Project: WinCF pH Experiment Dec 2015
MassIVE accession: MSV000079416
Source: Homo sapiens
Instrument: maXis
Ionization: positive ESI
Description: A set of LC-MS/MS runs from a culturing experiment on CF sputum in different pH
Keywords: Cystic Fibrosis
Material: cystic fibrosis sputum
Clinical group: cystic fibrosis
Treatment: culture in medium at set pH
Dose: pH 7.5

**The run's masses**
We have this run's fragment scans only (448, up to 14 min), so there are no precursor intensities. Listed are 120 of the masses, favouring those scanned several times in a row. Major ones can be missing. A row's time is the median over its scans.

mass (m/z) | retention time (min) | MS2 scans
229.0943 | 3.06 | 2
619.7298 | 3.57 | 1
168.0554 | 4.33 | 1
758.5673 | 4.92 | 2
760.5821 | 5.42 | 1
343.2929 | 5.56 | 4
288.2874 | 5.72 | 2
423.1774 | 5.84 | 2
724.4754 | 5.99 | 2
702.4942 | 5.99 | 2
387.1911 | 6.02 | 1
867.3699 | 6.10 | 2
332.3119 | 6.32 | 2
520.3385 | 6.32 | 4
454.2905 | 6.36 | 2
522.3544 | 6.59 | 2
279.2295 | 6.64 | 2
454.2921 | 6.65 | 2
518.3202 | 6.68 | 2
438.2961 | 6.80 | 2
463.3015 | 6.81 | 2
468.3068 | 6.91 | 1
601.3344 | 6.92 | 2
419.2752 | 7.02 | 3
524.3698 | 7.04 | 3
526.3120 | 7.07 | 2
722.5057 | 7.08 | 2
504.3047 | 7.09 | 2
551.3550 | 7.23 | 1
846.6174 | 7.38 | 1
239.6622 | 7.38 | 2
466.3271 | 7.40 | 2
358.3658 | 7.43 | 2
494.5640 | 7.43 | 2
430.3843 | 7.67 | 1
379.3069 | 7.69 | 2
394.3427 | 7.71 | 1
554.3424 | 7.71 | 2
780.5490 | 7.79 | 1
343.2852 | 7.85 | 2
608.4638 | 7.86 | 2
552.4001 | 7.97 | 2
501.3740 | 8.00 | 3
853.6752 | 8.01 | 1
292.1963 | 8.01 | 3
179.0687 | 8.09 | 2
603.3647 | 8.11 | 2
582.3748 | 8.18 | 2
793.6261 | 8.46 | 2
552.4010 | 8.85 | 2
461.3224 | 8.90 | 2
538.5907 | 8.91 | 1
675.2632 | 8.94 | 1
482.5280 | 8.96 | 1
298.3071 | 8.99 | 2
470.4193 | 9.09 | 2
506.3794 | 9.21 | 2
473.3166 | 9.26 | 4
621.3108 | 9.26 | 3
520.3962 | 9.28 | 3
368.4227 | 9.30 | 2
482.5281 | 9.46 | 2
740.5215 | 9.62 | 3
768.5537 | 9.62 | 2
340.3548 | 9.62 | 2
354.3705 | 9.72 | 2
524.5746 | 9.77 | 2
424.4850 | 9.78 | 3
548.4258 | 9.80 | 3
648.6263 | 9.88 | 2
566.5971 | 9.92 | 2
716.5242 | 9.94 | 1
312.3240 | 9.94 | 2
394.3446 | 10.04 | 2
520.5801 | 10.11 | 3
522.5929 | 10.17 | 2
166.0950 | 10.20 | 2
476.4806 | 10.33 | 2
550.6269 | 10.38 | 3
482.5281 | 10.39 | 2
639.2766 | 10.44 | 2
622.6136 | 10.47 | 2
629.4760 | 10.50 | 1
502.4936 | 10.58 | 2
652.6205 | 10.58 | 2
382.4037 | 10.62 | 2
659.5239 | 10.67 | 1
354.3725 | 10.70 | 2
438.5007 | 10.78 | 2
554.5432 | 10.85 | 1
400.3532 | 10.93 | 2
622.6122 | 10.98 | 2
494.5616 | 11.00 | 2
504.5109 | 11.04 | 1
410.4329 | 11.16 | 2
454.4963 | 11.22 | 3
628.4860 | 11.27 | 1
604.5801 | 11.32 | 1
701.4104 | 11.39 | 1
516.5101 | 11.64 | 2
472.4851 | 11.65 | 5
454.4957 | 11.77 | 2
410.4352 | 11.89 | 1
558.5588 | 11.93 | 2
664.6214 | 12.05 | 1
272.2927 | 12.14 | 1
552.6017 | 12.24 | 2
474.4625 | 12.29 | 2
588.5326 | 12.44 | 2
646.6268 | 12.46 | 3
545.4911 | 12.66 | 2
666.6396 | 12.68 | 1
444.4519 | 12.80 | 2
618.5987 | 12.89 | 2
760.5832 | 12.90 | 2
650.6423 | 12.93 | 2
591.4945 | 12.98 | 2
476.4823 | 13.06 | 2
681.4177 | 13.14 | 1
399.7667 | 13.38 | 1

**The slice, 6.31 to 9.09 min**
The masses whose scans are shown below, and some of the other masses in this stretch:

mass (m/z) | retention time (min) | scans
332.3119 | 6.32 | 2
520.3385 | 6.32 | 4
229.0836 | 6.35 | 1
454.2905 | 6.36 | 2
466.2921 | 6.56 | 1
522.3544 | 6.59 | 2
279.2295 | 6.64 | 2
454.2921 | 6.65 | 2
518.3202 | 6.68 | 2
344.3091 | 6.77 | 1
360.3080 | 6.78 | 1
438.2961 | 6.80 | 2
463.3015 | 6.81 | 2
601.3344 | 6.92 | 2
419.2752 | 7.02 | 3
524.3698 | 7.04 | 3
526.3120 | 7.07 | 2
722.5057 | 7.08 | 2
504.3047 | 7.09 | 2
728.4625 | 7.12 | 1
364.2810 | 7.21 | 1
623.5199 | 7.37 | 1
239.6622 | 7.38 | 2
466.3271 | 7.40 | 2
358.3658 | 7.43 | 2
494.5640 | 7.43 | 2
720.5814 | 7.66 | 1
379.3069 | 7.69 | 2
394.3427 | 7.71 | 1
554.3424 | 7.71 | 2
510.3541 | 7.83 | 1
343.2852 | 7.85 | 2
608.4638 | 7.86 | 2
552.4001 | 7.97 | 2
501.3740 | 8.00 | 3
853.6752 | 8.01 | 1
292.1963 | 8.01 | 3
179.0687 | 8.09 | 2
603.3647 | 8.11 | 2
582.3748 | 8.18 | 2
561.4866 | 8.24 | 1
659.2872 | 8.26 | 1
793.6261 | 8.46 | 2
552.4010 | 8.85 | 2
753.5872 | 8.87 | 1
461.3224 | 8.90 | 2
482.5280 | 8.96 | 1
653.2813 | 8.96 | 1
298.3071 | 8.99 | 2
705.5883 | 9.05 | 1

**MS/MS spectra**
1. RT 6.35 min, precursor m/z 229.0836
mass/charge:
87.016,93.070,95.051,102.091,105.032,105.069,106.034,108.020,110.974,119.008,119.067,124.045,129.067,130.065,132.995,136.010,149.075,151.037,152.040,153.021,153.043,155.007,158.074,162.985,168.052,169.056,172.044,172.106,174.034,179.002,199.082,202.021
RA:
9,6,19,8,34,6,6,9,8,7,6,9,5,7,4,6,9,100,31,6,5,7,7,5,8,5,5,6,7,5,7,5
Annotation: Ion C14H13O3+, likely [M+H]+ of C14H12O3; structure open. Estimated probability 0.94. Class: Benzene and substituted derivatives.
Possible structures for C14H12O3 [M+H]+ (probability):
- oxybenzone, COc1ccc(C(=O)c2ccccc2)c(O)c1, p=25%
- Salicylic acid p-tolyl ester, Cc1ccc(OC(=O)c2ccccc2O)cc1, p=20%
- none of these, p=55%
Peaks:
- 93.070 = C7H9+
- 105.032 = C7H5O+
- 105.069 = C8H9+
- 151.037 = C8H7O3+ (C6H6 lost)

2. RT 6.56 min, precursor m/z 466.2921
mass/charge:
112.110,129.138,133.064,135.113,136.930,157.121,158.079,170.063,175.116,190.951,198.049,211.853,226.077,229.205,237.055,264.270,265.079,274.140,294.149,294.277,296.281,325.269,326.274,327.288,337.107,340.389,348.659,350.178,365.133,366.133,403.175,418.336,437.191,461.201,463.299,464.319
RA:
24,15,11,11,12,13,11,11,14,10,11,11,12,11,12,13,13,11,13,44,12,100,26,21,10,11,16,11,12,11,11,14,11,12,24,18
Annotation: LPE 17:1, C22H44NO7P, [M+H]+; lysophosphatidylethanolamine by its class-specific fragments.
Peaks:
- 133.064 = C9H9O+
- 157.121 = C9H17O2+
- 274.140 = C9H25NO6P+
- 294.277 = C19H36NO+
- 327.288 = C20H39O3+

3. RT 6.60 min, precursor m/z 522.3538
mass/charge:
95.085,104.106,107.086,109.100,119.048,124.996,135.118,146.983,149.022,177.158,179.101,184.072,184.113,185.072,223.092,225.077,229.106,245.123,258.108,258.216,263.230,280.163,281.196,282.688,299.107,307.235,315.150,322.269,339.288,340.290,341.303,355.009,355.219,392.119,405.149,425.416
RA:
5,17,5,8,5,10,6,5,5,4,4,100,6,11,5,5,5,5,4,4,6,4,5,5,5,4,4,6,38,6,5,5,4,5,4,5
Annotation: Composition C26H53NO7P+; not identified further. Estimated probability 0.99. Class: Glycerophospholipids.
Peaks:
- 95.085 = C7H11+
- 104.106 = C5H14NO+
- 107.086 = C8H11+
- 109.100 = C8H13+
- 119.048 = C8H7O+
- 146.983 = C4H4O4P+
- 149.022 = C8H5O3+
- 184.072 = C5H15NO4P+
- 258.108 = C8H21NO6P+
- 339.288 = C21H39O3+
- 341.303 = C21H41O3+

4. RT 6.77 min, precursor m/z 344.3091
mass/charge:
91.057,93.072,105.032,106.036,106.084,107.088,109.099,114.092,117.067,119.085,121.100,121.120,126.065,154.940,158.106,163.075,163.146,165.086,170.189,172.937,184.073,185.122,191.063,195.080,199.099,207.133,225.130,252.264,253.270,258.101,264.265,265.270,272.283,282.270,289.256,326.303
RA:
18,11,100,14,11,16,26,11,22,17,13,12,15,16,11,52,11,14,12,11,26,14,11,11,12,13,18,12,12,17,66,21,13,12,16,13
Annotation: Fragments with one fitting formula: 170.189 C11H24N+, 119.085 C9H11+.

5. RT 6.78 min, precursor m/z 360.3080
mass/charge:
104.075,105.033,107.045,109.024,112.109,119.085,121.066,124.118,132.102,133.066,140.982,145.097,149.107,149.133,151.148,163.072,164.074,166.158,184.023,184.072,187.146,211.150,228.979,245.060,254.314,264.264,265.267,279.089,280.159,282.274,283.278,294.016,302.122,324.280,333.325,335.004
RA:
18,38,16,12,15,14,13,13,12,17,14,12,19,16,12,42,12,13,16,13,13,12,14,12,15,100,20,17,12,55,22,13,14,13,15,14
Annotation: Ion formula probably C20H42NO4+. Much of the strong signal is not assigned to this ion.

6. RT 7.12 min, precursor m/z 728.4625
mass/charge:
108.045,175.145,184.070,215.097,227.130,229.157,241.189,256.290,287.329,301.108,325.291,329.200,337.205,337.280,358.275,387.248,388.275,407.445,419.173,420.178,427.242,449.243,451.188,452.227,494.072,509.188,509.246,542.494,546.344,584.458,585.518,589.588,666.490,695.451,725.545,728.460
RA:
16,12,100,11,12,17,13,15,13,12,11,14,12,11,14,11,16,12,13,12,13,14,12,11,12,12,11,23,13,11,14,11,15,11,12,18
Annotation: Fragments with one fitting formula: 108.045 C6H6NO+.

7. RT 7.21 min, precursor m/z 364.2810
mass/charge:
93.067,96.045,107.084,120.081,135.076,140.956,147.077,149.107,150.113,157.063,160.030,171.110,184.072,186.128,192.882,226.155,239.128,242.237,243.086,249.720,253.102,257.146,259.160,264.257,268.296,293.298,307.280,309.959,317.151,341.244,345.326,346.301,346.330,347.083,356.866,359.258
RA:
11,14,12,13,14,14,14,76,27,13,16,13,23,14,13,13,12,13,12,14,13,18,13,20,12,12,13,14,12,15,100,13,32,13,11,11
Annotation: Ion formula probably C20H39NNaO3+. Another ion of the same compound would help confirm this. Much of the strong signal is not assigned to this ion.

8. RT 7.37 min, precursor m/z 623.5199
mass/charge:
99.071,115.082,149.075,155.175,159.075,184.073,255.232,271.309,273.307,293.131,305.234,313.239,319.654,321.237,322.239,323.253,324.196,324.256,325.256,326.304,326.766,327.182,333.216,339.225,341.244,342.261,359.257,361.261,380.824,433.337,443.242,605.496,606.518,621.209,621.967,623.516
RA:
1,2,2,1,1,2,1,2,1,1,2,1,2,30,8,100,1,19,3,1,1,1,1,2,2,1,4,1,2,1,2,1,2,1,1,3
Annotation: Composition C36H72NaO6+; not identified further. Estimated probability 0.94.
Peaks:
- 321.237 = C18H34NaO3+
- 323.253 = C18H36NaO3+
- 623.516 = C36H72NaO6+ precursor

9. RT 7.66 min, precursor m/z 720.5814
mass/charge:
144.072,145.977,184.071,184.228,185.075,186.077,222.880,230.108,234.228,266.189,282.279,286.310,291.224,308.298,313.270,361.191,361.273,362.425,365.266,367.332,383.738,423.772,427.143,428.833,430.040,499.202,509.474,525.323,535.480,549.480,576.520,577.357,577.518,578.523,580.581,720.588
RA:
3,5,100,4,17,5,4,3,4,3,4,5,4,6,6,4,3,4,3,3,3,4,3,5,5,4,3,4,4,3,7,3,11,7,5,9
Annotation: Ion formula probably C40H83NO7P+. Estimated probability 0.75. Class: Glycerophospholipids.
Peaks:
- 286.310 = C18H40NO+
- 313.270 = C19H37O3+
- 535.480 = C31H68O4P+
- 577.518 = C37H69O4+
- 578.523 = C33H73NO4P+
- 720.588 = C40H83NO7P+ precursor

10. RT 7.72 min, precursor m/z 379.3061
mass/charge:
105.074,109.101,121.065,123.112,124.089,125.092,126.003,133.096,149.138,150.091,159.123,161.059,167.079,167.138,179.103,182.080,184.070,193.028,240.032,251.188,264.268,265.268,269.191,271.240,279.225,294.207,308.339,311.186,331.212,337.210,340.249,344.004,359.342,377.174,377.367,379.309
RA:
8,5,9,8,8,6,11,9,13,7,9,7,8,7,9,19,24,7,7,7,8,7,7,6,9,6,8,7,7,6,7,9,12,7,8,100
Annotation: Fragments with one fitting formula: 159.123 C6H15N4O+, 150.091 C9H12NO+, 149.138 C5H17N4O+, 133.096 C5H13N2O2+, 121.065 C8H9O+, 109.101 C8H13+.

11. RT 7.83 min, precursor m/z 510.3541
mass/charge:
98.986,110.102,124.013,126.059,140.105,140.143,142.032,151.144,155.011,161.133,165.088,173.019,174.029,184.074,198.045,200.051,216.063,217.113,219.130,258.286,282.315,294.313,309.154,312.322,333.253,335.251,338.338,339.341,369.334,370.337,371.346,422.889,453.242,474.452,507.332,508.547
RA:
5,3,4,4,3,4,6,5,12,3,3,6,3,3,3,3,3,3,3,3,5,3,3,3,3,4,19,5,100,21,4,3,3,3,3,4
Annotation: lysophosphatidylethanolamine; LPE 20:0; C25H52NO7P; [M+H]+.
Peaks:
- 173.019 = C3H10O6P+
- 282.315 = C19H40N+
- 338.338 = C22H44NO+
- 369.334 = C23H45O3+

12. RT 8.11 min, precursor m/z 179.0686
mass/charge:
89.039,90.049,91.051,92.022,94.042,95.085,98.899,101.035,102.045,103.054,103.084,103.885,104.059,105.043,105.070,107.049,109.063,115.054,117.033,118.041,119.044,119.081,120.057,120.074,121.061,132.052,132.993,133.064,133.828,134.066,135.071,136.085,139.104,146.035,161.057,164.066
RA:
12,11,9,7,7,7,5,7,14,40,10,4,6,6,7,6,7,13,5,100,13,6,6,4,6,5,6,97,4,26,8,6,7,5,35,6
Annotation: Composition C10H11O3+; not identified further. Estimated probability 1.00. Class: Cinnamic acids and derivatives. Possibly formed in the source.
Peaks:
- 89.039 = C7H5+ (C3H6O3 lost)
- 95.085 = C7H11+ (C3O3 lost)
- 102.045 = C8H6+•
- 103.054 = C8H7+ (C2H4O3 lost)
- 105.070 = C8H9+ (C2H2O3 lost)
- 107.049 = C7H7O+ (C3H4O2 lost)
- 109.063 = C7H9O+ (C3H2O2 lost)
- 115.054 = C9H7+ (CH2O2 + H2O lost)
- 117.033 = C8H5O+ (C2H6O2 lost)
- 118.041 = C8H6O+•
- 133.064 = C9H9O+ (CH2O2 lost)

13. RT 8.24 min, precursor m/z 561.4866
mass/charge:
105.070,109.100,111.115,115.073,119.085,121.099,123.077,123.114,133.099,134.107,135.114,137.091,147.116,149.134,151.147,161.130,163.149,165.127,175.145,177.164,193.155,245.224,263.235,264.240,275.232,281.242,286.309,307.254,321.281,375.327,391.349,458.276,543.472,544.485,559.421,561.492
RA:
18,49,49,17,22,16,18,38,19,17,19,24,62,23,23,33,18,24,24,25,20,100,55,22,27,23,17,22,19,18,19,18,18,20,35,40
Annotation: Composition C36H65O4+; not identified further. Much of the strong signal is not assigned to this ion.

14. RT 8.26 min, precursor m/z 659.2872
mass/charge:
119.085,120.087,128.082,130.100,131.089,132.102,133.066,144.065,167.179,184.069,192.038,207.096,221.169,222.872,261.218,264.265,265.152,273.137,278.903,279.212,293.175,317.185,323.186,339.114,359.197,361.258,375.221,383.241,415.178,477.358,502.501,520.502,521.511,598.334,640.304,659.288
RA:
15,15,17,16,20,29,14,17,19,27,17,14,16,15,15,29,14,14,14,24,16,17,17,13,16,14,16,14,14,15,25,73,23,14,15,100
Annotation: Fragments with one fitting formula: 167.179 C12H23+, 144.065 C6H10NO3+, 132.102 C6H14NO2+, 119.085 C9H11+.

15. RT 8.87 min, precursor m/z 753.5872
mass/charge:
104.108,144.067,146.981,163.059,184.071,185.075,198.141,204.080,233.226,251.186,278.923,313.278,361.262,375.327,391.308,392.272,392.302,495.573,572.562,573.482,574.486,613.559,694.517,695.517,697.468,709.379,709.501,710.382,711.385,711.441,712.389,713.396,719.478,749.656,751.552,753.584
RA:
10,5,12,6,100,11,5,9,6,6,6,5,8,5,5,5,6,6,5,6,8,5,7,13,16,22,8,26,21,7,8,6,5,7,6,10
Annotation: Ion formula probably C43H82N2O6P+.

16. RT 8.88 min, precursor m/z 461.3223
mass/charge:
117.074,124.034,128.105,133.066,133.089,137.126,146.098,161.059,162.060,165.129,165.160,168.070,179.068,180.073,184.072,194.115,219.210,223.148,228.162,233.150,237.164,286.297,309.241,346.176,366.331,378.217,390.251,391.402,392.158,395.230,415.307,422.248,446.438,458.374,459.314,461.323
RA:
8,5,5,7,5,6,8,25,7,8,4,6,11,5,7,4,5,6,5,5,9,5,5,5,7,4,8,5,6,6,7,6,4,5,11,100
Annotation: Ion formula probably C28H45O5+.

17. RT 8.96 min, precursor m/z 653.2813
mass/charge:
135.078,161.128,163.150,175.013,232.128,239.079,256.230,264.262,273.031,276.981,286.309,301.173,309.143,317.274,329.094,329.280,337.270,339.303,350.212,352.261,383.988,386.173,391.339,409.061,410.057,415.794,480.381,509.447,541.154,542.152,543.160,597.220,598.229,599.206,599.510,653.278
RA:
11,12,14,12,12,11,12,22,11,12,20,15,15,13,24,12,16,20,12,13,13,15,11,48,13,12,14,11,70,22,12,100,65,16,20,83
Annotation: Formula C36H39F3N2O6 ([M+H]+), rings plus double bonds: 17. No structure assigned.
Peaks:
- 161.128 = C7H17N2O2+
- 239.079 = C12H10F3N2+
- 410.057 = C22H12F2O6+•
- 541.154 = C28H24F3N2O6+
- 597.220 = C32H32F3N2O6+ (C4H8 lost)
- 598.229 = C32H33F3N2O6+•
- 653.278 = C36H40F3N2O6+ precursor

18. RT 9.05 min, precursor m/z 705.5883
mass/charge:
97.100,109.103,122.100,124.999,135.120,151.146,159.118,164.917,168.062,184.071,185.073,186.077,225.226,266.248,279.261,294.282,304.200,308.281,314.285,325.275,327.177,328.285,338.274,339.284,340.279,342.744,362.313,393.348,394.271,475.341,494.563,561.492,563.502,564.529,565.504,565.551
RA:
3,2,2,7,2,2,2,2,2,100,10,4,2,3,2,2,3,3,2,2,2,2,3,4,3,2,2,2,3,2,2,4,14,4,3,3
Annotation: Fragments are those of a sphingomyelin. Mass fits SM 34:0;O2, C39H81N2O6P, as [M+H]+.
Peaks:
- 184.071 = C5H15NO4P+

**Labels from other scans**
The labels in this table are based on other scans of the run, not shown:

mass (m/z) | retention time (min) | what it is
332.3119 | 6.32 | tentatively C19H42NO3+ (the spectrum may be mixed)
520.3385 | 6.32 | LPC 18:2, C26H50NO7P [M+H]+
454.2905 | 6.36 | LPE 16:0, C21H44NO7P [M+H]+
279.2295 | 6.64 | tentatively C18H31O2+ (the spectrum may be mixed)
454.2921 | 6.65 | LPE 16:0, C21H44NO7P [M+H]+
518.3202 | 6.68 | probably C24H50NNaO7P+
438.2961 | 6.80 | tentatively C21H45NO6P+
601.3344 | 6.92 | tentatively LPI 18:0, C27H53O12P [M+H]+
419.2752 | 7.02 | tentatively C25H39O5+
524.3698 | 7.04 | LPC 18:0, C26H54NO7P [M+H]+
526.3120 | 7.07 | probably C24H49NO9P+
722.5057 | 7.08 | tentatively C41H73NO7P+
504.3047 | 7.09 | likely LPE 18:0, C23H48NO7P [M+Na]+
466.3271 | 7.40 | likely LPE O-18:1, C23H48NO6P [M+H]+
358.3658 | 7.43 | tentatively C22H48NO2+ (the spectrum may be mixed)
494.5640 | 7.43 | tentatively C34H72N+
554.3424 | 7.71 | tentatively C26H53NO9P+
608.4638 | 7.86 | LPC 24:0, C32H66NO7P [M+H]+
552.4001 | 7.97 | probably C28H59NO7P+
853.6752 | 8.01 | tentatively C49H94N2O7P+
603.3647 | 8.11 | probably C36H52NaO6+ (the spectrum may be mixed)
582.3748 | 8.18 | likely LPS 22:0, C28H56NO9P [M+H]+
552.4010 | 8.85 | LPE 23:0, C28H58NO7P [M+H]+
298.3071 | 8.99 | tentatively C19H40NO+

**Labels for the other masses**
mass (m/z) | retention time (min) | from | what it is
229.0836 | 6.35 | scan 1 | probably C14H12O3 [M+H]+
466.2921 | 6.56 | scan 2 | LPE 17:1, C22H44NO7P [M+H]+
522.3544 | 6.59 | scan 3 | C26H53NO7P+
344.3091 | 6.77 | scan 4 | not assigned
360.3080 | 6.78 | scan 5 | tentatively C20H42NO4+ (the spectrum may be mixed)
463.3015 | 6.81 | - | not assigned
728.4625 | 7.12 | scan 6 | not assigned
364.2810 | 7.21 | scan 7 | tentatively C20H39NNaO3+ (the spectrum may be mixed)
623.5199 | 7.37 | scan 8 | C36H72NaO6+
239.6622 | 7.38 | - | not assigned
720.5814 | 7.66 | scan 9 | tentatively C40H83NO7P+
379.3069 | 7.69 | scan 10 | not assigned
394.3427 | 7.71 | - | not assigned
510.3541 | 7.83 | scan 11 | LPE 20:0, C25H52NO7P [M+H]+
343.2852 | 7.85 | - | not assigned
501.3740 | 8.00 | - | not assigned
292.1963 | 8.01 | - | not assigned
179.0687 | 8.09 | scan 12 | C10H11O3+
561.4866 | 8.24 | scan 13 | probably C36H65O4+ (the spectrum may be mixed)
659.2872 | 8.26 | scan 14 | not assigned
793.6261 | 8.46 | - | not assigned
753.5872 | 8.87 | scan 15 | tentatively C43H82N2O6P+
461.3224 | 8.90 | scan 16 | tentatively C28H45O5+
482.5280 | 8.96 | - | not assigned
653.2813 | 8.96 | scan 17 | probably C36H39F3N2O6 [M+H]+
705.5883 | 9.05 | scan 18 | SM 34:0;O2, C39H81N2O6P [M+H]+